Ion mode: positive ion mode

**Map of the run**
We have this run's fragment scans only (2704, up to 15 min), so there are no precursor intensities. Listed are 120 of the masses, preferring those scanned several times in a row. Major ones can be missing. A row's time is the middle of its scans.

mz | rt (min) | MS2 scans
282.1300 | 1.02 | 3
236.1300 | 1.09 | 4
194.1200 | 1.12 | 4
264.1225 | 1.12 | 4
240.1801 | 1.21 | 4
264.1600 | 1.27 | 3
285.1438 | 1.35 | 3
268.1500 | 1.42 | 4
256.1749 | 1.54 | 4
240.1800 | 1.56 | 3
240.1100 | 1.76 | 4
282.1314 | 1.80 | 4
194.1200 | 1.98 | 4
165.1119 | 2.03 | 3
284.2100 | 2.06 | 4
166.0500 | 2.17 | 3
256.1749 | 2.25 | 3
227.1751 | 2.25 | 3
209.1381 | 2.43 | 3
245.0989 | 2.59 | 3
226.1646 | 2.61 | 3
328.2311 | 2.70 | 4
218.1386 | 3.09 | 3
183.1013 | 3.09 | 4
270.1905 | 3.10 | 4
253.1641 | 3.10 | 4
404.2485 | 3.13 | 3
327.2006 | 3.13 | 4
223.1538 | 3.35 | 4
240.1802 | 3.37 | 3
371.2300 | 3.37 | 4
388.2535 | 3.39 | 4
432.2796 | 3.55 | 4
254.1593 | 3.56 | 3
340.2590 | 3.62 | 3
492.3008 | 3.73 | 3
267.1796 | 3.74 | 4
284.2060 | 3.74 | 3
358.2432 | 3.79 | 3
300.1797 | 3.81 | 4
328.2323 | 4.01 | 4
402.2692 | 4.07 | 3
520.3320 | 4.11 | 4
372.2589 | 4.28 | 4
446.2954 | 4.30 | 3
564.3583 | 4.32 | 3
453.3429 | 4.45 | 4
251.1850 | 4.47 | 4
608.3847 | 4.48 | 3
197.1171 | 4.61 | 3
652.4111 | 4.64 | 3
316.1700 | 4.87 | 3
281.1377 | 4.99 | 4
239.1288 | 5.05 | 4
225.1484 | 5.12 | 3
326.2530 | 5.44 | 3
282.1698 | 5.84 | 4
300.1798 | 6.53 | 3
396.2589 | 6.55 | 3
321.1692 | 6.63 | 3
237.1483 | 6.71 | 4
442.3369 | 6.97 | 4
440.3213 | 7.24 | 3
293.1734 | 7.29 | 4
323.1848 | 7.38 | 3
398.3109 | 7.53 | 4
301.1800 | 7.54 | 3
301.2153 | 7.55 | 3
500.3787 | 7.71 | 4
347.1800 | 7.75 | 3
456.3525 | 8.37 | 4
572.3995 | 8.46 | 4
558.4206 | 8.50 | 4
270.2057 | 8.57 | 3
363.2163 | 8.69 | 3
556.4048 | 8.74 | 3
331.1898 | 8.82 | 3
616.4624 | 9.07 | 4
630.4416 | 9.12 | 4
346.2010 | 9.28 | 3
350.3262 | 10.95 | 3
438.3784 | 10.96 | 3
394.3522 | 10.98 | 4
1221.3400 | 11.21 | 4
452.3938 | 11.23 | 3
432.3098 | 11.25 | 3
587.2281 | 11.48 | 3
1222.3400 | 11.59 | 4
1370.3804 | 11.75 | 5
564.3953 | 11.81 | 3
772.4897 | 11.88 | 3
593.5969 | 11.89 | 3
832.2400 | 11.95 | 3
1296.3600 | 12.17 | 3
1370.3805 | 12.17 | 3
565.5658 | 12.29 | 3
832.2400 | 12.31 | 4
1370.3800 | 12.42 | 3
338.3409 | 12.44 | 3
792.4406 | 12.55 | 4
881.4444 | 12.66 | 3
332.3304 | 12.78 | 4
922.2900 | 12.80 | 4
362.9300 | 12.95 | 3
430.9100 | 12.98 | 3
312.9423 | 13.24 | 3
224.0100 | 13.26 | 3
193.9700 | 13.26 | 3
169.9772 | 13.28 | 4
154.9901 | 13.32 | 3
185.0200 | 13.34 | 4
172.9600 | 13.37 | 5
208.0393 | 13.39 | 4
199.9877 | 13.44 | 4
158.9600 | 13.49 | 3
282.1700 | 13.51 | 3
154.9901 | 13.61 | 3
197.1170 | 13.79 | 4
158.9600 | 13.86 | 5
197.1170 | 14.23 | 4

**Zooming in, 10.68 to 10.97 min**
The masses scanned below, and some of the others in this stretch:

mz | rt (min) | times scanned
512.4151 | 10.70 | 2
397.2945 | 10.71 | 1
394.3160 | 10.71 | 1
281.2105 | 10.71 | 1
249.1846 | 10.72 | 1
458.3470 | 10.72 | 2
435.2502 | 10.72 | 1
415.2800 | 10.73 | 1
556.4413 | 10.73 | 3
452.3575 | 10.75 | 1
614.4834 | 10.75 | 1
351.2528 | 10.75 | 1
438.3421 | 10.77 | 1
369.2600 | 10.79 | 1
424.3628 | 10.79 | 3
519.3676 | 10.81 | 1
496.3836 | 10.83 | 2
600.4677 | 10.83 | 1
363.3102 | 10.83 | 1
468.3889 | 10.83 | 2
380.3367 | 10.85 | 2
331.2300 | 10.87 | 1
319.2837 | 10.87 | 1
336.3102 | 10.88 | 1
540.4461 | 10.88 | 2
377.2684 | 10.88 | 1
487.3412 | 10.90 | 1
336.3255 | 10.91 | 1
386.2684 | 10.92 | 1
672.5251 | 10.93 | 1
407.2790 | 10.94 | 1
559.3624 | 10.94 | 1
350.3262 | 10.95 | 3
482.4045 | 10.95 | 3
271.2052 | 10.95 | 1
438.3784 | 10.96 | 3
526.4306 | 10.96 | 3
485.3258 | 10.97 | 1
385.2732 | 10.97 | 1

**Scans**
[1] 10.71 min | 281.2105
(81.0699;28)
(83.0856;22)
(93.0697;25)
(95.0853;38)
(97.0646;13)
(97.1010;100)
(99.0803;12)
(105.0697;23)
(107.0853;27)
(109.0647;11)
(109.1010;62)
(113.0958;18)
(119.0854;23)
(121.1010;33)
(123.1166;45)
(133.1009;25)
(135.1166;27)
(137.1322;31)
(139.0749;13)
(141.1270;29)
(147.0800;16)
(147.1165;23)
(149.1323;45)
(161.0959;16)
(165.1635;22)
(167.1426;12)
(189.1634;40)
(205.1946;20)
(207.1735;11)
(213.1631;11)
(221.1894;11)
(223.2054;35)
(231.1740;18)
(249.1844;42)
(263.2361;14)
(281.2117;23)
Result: Composition C17H29O3+; not identified further. (p = 0.99).
Peak formulas, by exact mass:
81.0699 C6H9+
83.0856 C6H11+
93.0697 C7H9+
95.0853 C7H11+
97.0646 C6H9O+
97.1010 C7H13+
99.0803 C6H11O+
105.0697 C8H9+
107.0853 C8H11+
109.0647 C7H9O+
109.1010 C8H13+
113.0958 C7H13O+
119.0854 C9H11+
123.1166 C9H15+
135.1166 C10H15+
137.1322 C10H17+
139.0749 C8H11O2+
141.1270 C9H17O+
147.0800 C10H11O+
147.1165 C11H15+
149.1323 C11H17+
165.1635 C12H21+
167.1426 C11H19O+
189.1634 C14H21+
205.1946 C15H25+
207.1735 C14H23O+
213.1631 C16H21+
221.1894 C15H25O+
223.2054 C15H27O+
231.1740 C16H23O+
249.1844 C16H25O2+
281.2117 precursor

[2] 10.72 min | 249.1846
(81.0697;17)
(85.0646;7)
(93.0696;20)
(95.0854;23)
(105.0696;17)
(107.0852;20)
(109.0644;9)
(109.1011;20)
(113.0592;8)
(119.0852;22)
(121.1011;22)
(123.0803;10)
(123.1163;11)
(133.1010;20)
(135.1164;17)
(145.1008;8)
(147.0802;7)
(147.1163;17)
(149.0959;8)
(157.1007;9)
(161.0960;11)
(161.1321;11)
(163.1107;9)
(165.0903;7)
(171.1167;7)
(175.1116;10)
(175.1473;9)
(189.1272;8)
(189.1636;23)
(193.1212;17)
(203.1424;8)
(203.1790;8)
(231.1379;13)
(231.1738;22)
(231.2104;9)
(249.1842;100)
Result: Composition C16H25O2+; not identified further. (p = 1.00).
Peak formulas, by exact mass:
81.0697 C6H9+
85.0646 C5H9O+
93.0696 C7H9+
95.0854 C7H11+
105.0696 C8H9+
107.0852 C8H11+
109.0644 C7H9O+
109.1011 C8H13+
113.0592 C6H9O2+
119.0852 C9H11+
123.0803 C8H11O+
123.1163 C9H15+
135.1164 C10H15+
147.0802 C10H11O+
147.1163 C11H15+
149.0959 C10H13O+
161.0960 C11H13O+
161.1321 C12H17+
163.1107 C11H15O+
165.0903 C10H13O2+
171.1167 C13H15+
175.1116 C12H15O+
175.1473 C13H19+
189.1272 C13H17O+
189.1636 C14H21+
193.1212 C12H17O2+
203.1424 C14H19O+
203.1790 C15H23+
231.1738 C16H23O+
249.1842 precursor

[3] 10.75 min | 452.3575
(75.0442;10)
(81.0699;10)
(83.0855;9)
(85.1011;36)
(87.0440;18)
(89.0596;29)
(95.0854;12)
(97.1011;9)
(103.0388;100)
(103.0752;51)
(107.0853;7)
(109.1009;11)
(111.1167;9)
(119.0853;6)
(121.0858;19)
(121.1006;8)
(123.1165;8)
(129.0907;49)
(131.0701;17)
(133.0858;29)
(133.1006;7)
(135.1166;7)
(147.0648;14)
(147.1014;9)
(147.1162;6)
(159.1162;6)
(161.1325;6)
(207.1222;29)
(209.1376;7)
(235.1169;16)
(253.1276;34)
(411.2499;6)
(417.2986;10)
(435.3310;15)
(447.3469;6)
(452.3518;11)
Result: C23H50NO7+; most likely C23H46O7 as [M+NH4]+. No structure assigned. (p = 0.95).
Chance of each structure for C23H46O7 [M+NH4]+:
CCCCCCCCCCCCCOC(=O)COCCOCCOCCOCCO (42%)
CCCCCCCCCCCCCOCCOCCOCCOCCOCC(=O)O (5%)
not listed (53%)
Peak formulas, by exact mass:
75.0442 C3H7O2+
81.0699 C6H9+
83.0855 C6H11+
85.1011 C6H13+
87.0440 C4H7O2+
89.0596 C4H9O2+
95.0854 C7H11+
97.1011 C7H13+
103.0388 C4H7O3+
103.0752 C5H11O2+
107.0853 C8H11+
109.1009 C8H13+
111.1167 C8H15+
119.0853 C9H11+
123.1165 C9H15+
129.0907 C7H13O2+
131.0701 C6H11O3+
135.1166 C10H15+
147.0648 C6H11O4+
147.1014 C7H15O3+
147.1162 C11H15+
161.1325 C12H17+
207.1222 C9H19O5+
209.1376 C9H21O5+
235.1169 C10H19O6+
253.1276 C10H21O7+
435.3310 C23H47O7+
452.3518 precursor

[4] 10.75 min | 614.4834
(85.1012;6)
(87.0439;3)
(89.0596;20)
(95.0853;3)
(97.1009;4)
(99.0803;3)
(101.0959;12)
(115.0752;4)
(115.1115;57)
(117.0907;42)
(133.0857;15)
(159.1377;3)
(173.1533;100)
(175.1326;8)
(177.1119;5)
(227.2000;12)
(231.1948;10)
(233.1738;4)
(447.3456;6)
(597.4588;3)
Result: C31H68NO10+; most likely C31H64O10 as [M+NH4]+. No structure assigned. (p = 0.97). Class: Organooxygen compounds.
Chance of each structure for C31H64O10 [M+NH4]+:
CCCCOCC(C)OCC(C)OCC(C)OCC(C)OCC(C)OCC(C)OCC(C)OCC(C)OCC(C)O (43%)
CCCCOC(C)COC(C)COC(C)COC(C)COC(C)COC(C)COC(C)COC(C)COC(C)CO (14%)
not listed (43%)
Peak formulas, by exact mass:
85.1012 C6H13+
89.0596 C4H9O2+
97.1009 C7H13+
101.0959 C6H13O+
115.0752 C6H11O2+
115.1115 C7H15O+
117.0907 C6H13O2+
173.1533 C10H21O2+
175.1326 C9H19O3+
177.1119 C8H17O4+
227.2000 C14H27O2+
231.1948 C13H27O3+

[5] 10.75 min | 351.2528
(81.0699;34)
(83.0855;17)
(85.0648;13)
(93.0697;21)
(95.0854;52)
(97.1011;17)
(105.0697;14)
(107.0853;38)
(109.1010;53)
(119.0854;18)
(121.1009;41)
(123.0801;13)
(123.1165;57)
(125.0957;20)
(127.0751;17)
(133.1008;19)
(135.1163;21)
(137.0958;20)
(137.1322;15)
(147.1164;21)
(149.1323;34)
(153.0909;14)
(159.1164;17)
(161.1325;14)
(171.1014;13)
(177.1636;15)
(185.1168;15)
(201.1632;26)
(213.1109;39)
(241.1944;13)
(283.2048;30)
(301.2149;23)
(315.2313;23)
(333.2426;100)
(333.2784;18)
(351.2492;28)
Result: C21H35O4+; most likely C21H34O4 as [M+H]+. No structure assigned. (p = 0.88).
Peak formulas, by exact mass:
81.0699 C6H9+
83.0855 C6H11+
85.0648 C5H9O+
93.0697 C7H9+
95.0854 C7H11+
97.1011 C7H13+
105.0697 C8H9+
107.0853 C8H11+
109.1010 C8H13+
119.0854 C9H11+
123.0801 C8H11O+
123.1165 C9H15+
125.0957 C8H13O+
127.0751 C7H11O2+
135.1163 C10H15+
137.0958 C9H13O+
137.1322 C10H17+
147.1164 C11H15+
149.1323 C11H17+
153.0909 C9H13O2+
161.1325 C12H17+
171.1014 C9H15O3+
177.1636 C13H21+
185.1168 C10H17O3+
201.1632 C15H21+
213.1109 C11H17O4+
241.1944 C18H25+
283.2048 C20H27O+
301.2149 C20H29O2+
315.2313 C21H31O2+
333.2426 C21H33O3+
351.2492 precursor

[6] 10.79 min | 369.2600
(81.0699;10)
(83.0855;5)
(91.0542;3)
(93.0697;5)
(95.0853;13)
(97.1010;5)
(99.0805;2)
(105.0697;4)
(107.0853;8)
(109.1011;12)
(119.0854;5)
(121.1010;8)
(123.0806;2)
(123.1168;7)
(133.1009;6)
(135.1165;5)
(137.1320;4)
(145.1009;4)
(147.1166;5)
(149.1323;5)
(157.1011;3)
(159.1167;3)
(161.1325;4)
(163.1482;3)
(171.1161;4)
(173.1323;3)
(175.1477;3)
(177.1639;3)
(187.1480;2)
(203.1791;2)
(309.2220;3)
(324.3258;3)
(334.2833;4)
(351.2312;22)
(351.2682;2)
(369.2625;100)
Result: Small ions: 173.1323 C13H17+, 171.1161 C13H15+, 163.1482 C12H19+, 161.1325 C12H17+, 157.1011 C12H13+, 149.1323 C11H17+, 147.1166 C11H15+, 137.1320 C10H17+, 135.1165 C10H15+, 123.1168 C9H15+, 123.0806 C8H11O+, 119.0854 C9H11+, 109.1011 C8H13+, 107.0853 C8H11+, 105.0697 C8H9+, 99.0805 C6H11O+, 97.1010 C7H13+, 95.0853 C7H11+, 93.0697 C7H9+, 91.0542 C7H7+, 83.0855 C6H11+, 81.0699 C6H9+. No formula scored well. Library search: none.

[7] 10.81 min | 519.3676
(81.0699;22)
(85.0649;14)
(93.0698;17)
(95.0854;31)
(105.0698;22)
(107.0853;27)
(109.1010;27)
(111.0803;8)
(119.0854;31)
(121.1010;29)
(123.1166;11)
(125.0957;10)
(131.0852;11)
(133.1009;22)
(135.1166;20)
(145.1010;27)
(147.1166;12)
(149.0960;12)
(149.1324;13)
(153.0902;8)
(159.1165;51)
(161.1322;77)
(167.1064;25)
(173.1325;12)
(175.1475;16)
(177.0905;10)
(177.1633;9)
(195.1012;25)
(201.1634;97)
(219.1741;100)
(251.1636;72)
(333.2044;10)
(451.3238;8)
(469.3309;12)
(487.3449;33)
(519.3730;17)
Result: Tentative composition C31H51O6+. (p = 0.88).
Peak formulas, by exact mass:
81.0699 C6H9+
85.0649 C5H9O+
93.0698 C7H9+
95.0854 C7H11+
105.0698 C8H9+
107.0853 C8H11+
109.1010 C8H13+
111.0803 C7H11O+
119.0854 C9H11+
123.1166 C9H15+
125.0957 C8H13O+
131.0852 C10H11+
135.1166 C10H15+
147.1166 C11H15+
149.0960 C10H13O+
149.1324 C11H17+
153.0902 C9H13O2+
161.1322 C12H17+
167.1064 C10H15O2+
173.1325 C13H17+
175.1475 C13H19+
177.0905 C11H13O2+
177.1633 C13H21+
195.1012 C11H15O3+
201.1634 C15H21+
219.1741 C15H23O+
251.1636 C15H23O3+
333.2044 C20H29O4+
469.3309 C30H45O4+
519.3730 precursor

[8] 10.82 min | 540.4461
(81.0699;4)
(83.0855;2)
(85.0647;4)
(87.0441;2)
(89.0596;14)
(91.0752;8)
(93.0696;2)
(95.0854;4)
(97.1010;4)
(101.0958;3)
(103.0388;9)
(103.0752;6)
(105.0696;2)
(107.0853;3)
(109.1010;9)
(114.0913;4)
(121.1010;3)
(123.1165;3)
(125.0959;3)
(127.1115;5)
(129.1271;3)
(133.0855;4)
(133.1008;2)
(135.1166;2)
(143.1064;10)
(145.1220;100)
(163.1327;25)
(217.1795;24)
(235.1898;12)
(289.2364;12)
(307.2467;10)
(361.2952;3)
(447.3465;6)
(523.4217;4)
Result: C28H62NO8+; most likely C28H58O8 as [M+NH4]+. No structure assigned. (p = 0.93). Class: Organooxygen compounds.
Chance of each structure for C28H58O8 [M+NH4]+:
Poly THF n7, OCCCCOCCCCOCCCCOCCCCOCCCCOCCCCOCCCCO (23%)
not listed (77%)
Peak formulas, by exact mass:
85.0647 C5H9O+
91.0752 C4H11O2+
95.0854 C7H11+
103.0388 C4H7O3+
103.0752 C5H11O2+
109.1010 C8H13+
127.1115 C8H15O+
143.1064 C8H15O2+
145.1220 C8H17O2+
163.1327 C8H19O3+
217.1795 C12H25O3+
235.1898 C12H27O4+
289.2364 C16H33O4+
307.2467 C16H35O5+

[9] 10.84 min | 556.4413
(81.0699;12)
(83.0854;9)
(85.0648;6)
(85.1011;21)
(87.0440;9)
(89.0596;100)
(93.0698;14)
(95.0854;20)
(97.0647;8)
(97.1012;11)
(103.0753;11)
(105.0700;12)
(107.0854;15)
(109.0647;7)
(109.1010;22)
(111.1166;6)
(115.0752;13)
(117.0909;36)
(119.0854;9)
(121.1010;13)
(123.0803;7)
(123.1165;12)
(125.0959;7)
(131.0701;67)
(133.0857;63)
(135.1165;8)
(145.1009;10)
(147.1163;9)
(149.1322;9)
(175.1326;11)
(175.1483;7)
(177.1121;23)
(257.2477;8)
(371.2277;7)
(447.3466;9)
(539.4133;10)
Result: C28H62NO9+; most likely C28H58O9 as [M+NH4]+. No structure assigned. (p = 0.99).
Chance of each structure for C28H58O9 [M+NH4]+:
Octaethylene glycol monododecyl ether, CCCCCCCCCCCCOCCOCCOCCOCCOCCOCCOCCOCCO (24%)
not listed (76%)
Peak formulas, by exact mass:
81.0699 C6H9+
83.0854 C6H11+
85.0648 C5H9O+
85.1011 C6H13+
87.0440 C4H7O2+
89.0596 C4H9O2+
93.0698 C7H9+
95.0854 C7H11+
97.0647 C6H9O+
97.1012 C7H13+
103.0753 C5H11O2+
105.0700 C8H9+
107.0854 C8H11+
109.0647 C7H9O+
109.1010 C8H13+
111.1166 C8H15+
115.0752 C6H11O2+
117.0909 C6H13O2+
119.0854 C9H11+
123.0803 C8H11O+
123.1165 C9H15+
125.0959 C8H13O+
131.0701 C6H11O3+
135.1165 C10H15+
147.1163 C11H15+
149.1322 C11H17+
175.1326 C9H19O3+
175.1483 C13H19+
177.1121 C8H17O4+
257.2477 C16H33O2+
371.2277 C16H35O9+
539.4133 C28H59O9+

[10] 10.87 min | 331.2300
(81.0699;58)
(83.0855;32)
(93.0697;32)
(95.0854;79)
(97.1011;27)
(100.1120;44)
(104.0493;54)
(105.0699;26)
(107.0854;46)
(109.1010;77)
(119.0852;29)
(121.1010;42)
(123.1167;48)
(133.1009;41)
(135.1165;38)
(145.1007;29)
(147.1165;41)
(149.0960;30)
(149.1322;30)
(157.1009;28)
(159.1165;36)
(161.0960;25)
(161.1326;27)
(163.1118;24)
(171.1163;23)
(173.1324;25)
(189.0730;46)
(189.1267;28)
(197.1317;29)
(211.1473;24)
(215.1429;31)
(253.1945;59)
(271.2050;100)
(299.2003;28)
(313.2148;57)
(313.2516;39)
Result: Small ions: 123.1167 C9H15+, 119.0852 C9H11+, 109.1010 C8H13+, 107.0854 C8H11+, 105.0699 C8H9+, 104.0493 C7H6N+, 100.1120 C6H14N+, 97.1011 C7H13+, 95.0854 C7H11+, 93.0697 C7H9+, 83.0855 C6H11+, 81.0699 C6H9+. No formula scored well. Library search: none.

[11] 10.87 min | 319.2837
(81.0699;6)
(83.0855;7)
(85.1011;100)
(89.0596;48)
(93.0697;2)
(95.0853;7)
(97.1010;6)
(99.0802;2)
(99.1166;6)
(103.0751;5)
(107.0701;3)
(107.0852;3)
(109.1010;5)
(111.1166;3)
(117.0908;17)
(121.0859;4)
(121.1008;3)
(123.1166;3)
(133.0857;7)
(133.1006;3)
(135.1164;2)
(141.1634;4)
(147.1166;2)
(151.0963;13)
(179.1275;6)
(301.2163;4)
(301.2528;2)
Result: C18H39O4+; most likely C18H38O4 as [M+H]+. No structure assigned. (p = 0.96).
Chance of each structure for C18H38O4 [M+H]+:
Triethylene Glycol Monododecyl Ether, CCCCCCCCCCCCOCCOCCOCCO (18%)
2-[2-[2-(3-methylundecoxy)ethoxy]ethoxy]ethanol, CCCCCCCCC(C)CCOCCOCCOCCO (4%)
not listed (78%)
Peak formulas, by exact mass:
81.0699 C6H9+
83.0855 C6H11+
85.1011 C6H13+
95.0853 C7H11+
97.1010 C7H13+
99.1166 C7H15+
103.0751 C5H11O2+
109.1010 C8H13+
117.0908 C6H13O2+
141.1634 C10H21+
151.0963 C6H15O4+
179.1275 C8H19O4+

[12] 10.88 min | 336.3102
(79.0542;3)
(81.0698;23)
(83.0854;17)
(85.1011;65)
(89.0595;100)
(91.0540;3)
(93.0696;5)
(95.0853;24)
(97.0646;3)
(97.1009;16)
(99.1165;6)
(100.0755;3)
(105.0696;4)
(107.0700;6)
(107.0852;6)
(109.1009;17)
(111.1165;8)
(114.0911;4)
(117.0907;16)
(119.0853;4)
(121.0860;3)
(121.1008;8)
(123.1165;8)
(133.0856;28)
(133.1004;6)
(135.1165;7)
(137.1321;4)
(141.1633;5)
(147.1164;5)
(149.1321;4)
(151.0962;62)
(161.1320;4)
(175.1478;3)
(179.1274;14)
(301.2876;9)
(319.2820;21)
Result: Comes out with scan 11, and together they fit one molecule, C18H38O4, as [M+H]+ there and [M+NH4]+ here. Likely Triethylene Glycol Monododecyl Ether, CCCCCCCCCCCCOCCOCCOCCO or a close isomer (C18H38O4, [M+NH4]+). (p = 0.78).
Peak formulas, by exact mass:
81.0698 C6H9+
83.0854 C6H11+
85.1011 C6H13+
93.0696 C7H9+
95.0853 C7H11+
97.1009 C7H13+
99.1165 C7H15+
107.0700 C4H11O3+
107.0852 C8H11+
109.1009 C8H13+
111.1165 C8H15+
117.0907 C6H13O2+
119.0853 C9H11+
123.1165 C9H15+
135.1165 C10H15+
141.1633 C10H21+
147.1164 C11H15+
149.1321 C11H17+
151.0962 C6H15O4+
161.1320 C12H17+
179.1274 C8H19O4+

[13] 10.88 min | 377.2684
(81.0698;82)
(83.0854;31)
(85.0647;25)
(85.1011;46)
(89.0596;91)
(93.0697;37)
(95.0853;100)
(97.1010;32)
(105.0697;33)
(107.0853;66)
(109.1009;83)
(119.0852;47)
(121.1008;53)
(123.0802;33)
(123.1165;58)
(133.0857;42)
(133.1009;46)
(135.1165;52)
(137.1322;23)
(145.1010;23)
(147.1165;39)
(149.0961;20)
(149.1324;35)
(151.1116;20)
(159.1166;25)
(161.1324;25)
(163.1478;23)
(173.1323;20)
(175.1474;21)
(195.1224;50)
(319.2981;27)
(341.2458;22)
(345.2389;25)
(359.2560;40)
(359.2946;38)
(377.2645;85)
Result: Small ions: 173.1323 C13H17+, 163.1478 C12H19+, 161.1324 C12H17+, 151.1116 C10H15O+, 149.1324 C11H17+, 149.0961 C10H13O+, 147.1165 C11H15+, 137.1322 C10H17+, 135.1165 C10H15+, 123.1165 C9H15+, 123.0802 C8H11O+, 119.0852 C9H11+, 109.1009 C8H13+, 107.0853 C8H11+, 105.0697 C8H9+, 97.1010 C7H13+, 95.0853 C7H11+, 93.0697 C7H9+, 89.0596 C4H9O2+, 85.1011 C6H13+, 85.0647 C5H9O+, 83.0854 C6H11+, 81.0698 C6H9+. Often a marker: 89.0596 (polyethylene glycol unit); isomers are possible. No formula scored well. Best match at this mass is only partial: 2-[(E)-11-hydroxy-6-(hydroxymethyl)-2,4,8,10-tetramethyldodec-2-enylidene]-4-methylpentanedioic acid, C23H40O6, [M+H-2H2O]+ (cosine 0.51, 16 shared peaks).

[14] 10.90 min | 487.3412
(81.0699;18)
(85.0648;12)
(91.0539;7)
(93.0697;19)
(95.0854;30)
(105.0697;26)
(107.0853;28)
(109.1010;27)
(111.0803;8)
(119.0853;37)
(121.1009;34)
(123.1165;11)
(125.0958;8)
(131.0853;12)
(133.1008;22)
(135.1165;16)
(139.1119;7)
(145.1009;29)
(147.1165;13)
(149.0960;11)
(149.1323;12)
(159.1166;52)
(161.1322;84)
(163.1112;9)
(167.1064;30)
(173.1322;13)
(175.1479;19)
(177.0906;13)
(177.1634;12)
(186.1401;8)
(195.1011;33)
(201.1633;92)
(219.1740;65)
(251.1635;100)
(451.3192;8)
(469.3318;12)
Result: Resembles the [M+H-H2O]+ spectrum of Asiatic Acid (CC1CCC2(C(=O)O)CCC3(C)C(=CCC4C5(C)CC(O)C(O)C(C)(CO)C5CCC43C)C2C1C, m/z 471.3469); the precursor differs by +O. That gives C30H47O5+. The formula is firmer than the structure.
Peak formulas, by exact mass:
81.0699 C6H9+
91.0539 C7H7+
93.0697 C7H9+
95.0854 C7H11+
105.0697 C8H9+
107.0853 C8H11+
109.1010 C8H13+
111.0803 C7H11O+
119.0853 C9H11+
123.1165 C9H15+
125.0958 C8H13O+
131.0853 C10H11+
135.1165 C10H15+
139.1119 C9H15O+
147.1165 C11H15+
149.0960 C10H13O+
149.1323 C11H17+
161.1322 C12H17+
163.1112 C11H15O+
167.1064 C10H15O2+
177.0906 C11H13O2+
195.1011 C11H15O3+
201.1633 C15H21+
219.1740 C15H23O+
251.1635 C15H23O3+
469.3318 C30H45O4+

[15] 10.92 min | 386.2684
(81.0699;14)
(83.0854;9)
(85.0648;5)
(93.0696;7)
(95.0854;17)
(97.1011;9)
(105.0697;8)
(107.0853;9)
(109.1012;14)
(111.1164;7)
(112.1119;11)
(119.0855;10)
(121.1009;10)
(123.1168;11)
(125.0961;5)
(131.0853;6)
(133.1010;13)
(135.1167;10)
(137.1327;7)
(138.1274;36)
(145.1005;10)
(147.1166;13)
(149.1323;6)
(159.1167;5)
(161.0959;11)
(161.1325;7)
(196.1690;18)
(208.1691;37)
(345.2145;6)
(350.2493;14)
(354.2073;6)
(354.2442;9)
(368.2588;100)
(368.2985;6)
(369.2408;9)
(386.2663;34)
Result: Composition C24H36NO3+; not identified further. (p = 1.00).
Peak formulas, by exact mass:
81.0699 C6H9+
83.0854 C6H11+
85.0648 C5H9O+
93.0696 C7H9+
95.0854 C7H11+
97.1011 C7H13+
105.0697 C8H9+
107.0853 C8H11+
109.1012 C8H13+
111.1164 C8H15+
112.1119 C7H14N+
119.0855 C9H11+
123.1168 C9H15+
125.0961 C8H13O+
131.0853 C10H11+
135.1167 C10H15+
137.1327 C10H17+
138.1274 C9H16N+
147.1166 C11H15+
149.1323 C11H17+
161.0959 C11H13O+
161.1325 C12H17+
196.1690 C12H22NO+
208.1691 C13H22NO+
368.2588 C24H34NO2+
369.2408 C24H33O3+
386.2663 precursor

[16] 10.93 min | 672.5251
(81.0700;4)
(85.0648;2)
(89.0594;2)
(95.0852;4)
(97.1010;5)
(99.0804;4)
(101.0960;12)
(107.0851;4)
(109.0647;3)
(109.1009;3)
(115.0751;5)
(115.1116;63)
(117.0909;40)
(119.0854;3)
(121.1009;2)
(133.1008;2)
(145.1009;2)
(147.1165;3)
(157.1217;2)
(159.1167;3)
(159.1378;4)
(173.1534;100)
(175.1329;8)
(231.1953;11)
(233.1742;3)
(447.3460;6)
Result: C34H74NO11+; most likely C34H70O11 as [M+NH4]+. No structure assigned. (p = 0.95). Class: Organooxygen compounds.
Chance of each structure for C34H70O11 [M+NH4]+:
CCCCOC(C)COC(C)COC(C)COC(C)COC(C)COC(C)COC(C)COC(C)COC(C)COC(C)CO (15%)
CCCCOCC(C)OCC(C)OCC(C)OCC(C)OCC(C)OCC(C)OCC(C)OCC(C)OCC(C)OCC(C)O (in silico) (12%)
not listed (73%)
Peak formulas, by exact mass:
95.0852 C7H11+
97.1010 C7H13+
101.0960 C6H13O+
115.0751 C6H11O2+
115.1116 C7H15O+
117.0909 C6H13O2+
159.1378 C9H19O2+
173.1534 C10H21O2+
175.1329 C9H19O3+
231.1953 C13H27O3+

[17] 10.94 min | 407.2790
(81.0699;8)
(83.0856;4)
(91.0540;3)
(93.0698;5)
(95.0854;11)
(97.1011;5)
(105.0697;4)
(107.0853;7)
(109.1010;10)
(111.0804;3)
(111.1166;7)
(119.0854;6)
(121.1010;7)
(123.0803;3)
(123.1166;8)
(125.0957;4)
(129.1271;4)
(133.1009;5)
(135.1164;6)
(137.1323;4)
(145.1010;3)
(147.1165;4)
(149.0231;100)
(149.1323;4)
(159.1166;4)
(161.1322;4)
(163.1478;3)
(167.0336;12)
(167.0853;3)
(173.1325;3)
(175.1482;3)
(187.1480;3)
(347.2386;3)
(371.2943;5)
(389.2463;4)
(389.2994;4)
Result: Composition C24H39O5+; not identified further. (p = 1.00).
Peak formulas, by exact mass:
81.0699 C6H9+
83.0856 C6H11+
93.0698 C7H9+
95.0854 C7H11+
97.1011 C7H13+
105.0697 C8H9+
107.0853 C8H11+
109.1010 C8H13+
111.1166 C8H15+
119.0854 C9H11+
123.1166 C9H15+
135.1164 C10H15+
147.1165 C11H15+
149.0231 C8H5O3+
149.1323 C11H17+
161.1322 C12H17+
167.0336 C8H7O4+

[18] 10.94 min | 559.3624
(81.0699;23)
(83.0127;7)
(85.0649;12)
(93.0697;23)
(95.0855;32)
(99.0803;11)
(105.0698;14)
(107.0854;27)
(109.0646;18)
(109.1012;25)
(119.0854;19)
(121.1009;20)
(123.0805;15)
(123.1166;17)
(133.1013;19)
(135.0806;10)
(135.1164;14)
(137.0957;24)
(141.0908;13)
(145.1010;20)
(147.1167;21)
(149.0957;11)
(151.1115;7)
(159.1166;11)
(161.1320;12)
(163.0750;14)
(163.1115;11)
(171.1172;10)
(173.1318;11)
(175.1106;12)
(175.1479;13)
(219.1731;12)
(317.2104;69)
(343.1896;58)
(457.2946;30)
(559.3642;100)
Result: Composition C33H51O7+; not identified further. (p = 1.00).
Peak formulas, by exact mass:
81.0699 C6H9+
83.0127 C4H3O2+
85.0649 C5H9O+
93.0697 C7H9+
95.0855 C7H11+
99.0803 C6H11O+
105.0698 C8H9+
107.0854 C8H11+
109.0646 C7H9O+
109.1012 C8H13+
119.0854 C9H11+
123.0805 C8H11O+
123.1166 C9H15+
135.0806 C9H11O+
135.1164 C10H15+
137.0957 C9H13O+
141.0908 C8H13O2+
147.1167 C11H15+
149.0957 C10H13O+
151.1115 C10H15O+
161.1320 C12H17+
163.0750 C10H11O2+
163.1115 C11H15O+
171.1172 C13H15+
173.1318 C13H17+
175.1106 C12H15O+
175.1479 C13H19+
219.1731 C15H23O+
317.2104 C20H29O3+
343.1896 C21H27O4+
457.2946 C28H41O5+
559.3642 precursor

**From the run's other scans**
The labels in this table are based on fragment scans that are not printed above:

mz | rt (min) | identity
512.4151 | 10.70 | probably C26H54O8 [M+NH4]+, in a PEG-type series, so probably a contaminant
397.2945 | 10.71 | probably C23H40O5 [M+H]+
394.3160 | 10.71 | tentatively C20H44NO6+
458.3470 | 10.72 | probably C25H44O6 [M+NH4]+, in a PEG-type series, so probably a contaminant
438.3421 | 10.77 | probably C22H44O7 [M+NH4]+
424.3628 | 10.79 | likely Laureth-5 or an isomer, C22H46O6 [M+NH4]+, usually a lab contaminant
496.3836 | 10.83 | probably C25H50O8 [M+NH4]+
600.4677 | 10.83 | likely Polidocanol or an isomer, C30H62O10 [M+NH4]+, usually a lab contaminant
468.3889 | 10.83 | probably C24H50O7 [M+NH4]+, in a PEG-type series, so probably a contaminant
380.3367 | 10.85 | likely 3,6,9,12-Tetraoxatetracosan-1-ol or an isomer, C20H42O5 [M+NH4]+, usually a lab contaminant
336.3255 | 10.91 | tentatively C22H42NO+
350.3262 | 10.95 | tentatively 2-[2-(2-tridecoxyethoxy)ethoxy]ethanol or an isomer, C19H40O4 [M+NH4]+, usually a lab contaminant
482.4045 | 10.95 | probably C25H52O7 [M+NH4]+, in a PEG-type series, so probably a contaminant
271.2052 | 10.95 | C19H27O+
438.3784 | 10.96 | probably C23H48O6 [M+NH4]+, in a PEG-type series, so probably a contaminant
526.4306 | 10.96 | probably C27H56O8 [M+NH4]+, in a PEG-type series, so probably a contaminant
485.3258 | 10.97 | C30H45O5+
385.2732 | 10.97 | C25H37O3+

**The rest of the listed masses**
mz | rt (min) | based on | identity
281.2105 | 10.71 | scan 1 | C17H29O3+
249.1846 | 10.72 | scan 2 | C16H25O2+
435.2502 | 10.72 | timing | probably [M+K]+ of the molecule that gives 397.2945 (C23H40O5)
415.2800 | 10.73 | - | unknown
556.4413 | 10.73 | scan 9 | probably C28H58O9 [M+NH4]+, in a PEG-type series, so probably a contaminant
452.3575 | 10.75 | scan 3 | probably C23H46O7 [M+NH4]+
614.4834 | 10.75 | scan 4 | probably C31H64O10 [M+NH4]+, in a PEG-type series, so probably a contaminant
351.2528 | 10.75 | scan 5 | probably C21H34O4 [M+H]+
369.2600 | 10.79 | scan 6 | unknown
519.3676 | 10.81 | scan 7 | tentatively C31H51O6+
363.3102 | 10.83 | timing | probably [M+H]+ of the molecule that gives 380.3367 (likely 3,6,9,12-Tetraoxatetracosan-1-ol or an isomer), usually a lab contaminant
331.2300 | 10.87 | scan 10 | unknown
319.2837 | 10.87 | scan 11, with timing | probably [M+H]+ of the molecule that gives 336.3102 (likely Triethylene Glycol Monododecyl Ether or an isomer), usually a lab contaminant
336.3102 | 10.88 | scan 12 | likely Triethylene Glycol Monododecyl Ether or an isomer, C18H38O4 [M+NH4]+, usually a lab contaminant
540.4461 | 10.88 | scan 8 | probably C28H58O8 [M+NH4]+, in a PEG-type series, so probably a contaminant
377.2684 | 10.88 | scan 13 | unknown
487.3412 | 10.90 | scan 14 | C30H47O5+
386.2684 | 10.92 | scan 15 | C24H36NO3+
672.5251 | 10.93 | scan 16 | probably C34H70O11 [M+NH4]+
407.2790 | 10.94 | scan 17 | C24H39O5+
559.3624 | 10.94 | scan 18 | C33H51O7+

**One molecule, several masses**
- At 10.71 min, 2 masses probably come from one molecule, C23H40O5: 397.2945 [M+H]+ and 435.2502 [M+K]+.
- At 10.85 min, 2 masses probably come from one molecule, likely 3,6,9,12-Tetraoxatetracosan-1-ol or an isomer (C20H42O5), usually a lab contaminant: 380.3367 [M+NH4]+ and 363.3102 [M+H]+.
- At 10.88 min, 2 masses probably come from one molecule, likely Triethylene Glycol Monododecyl Ether or an isomer (C18H38O4), usually a lab contaminant: 336.3102 [M+NH4]+ and 319.2837 [M+H]+.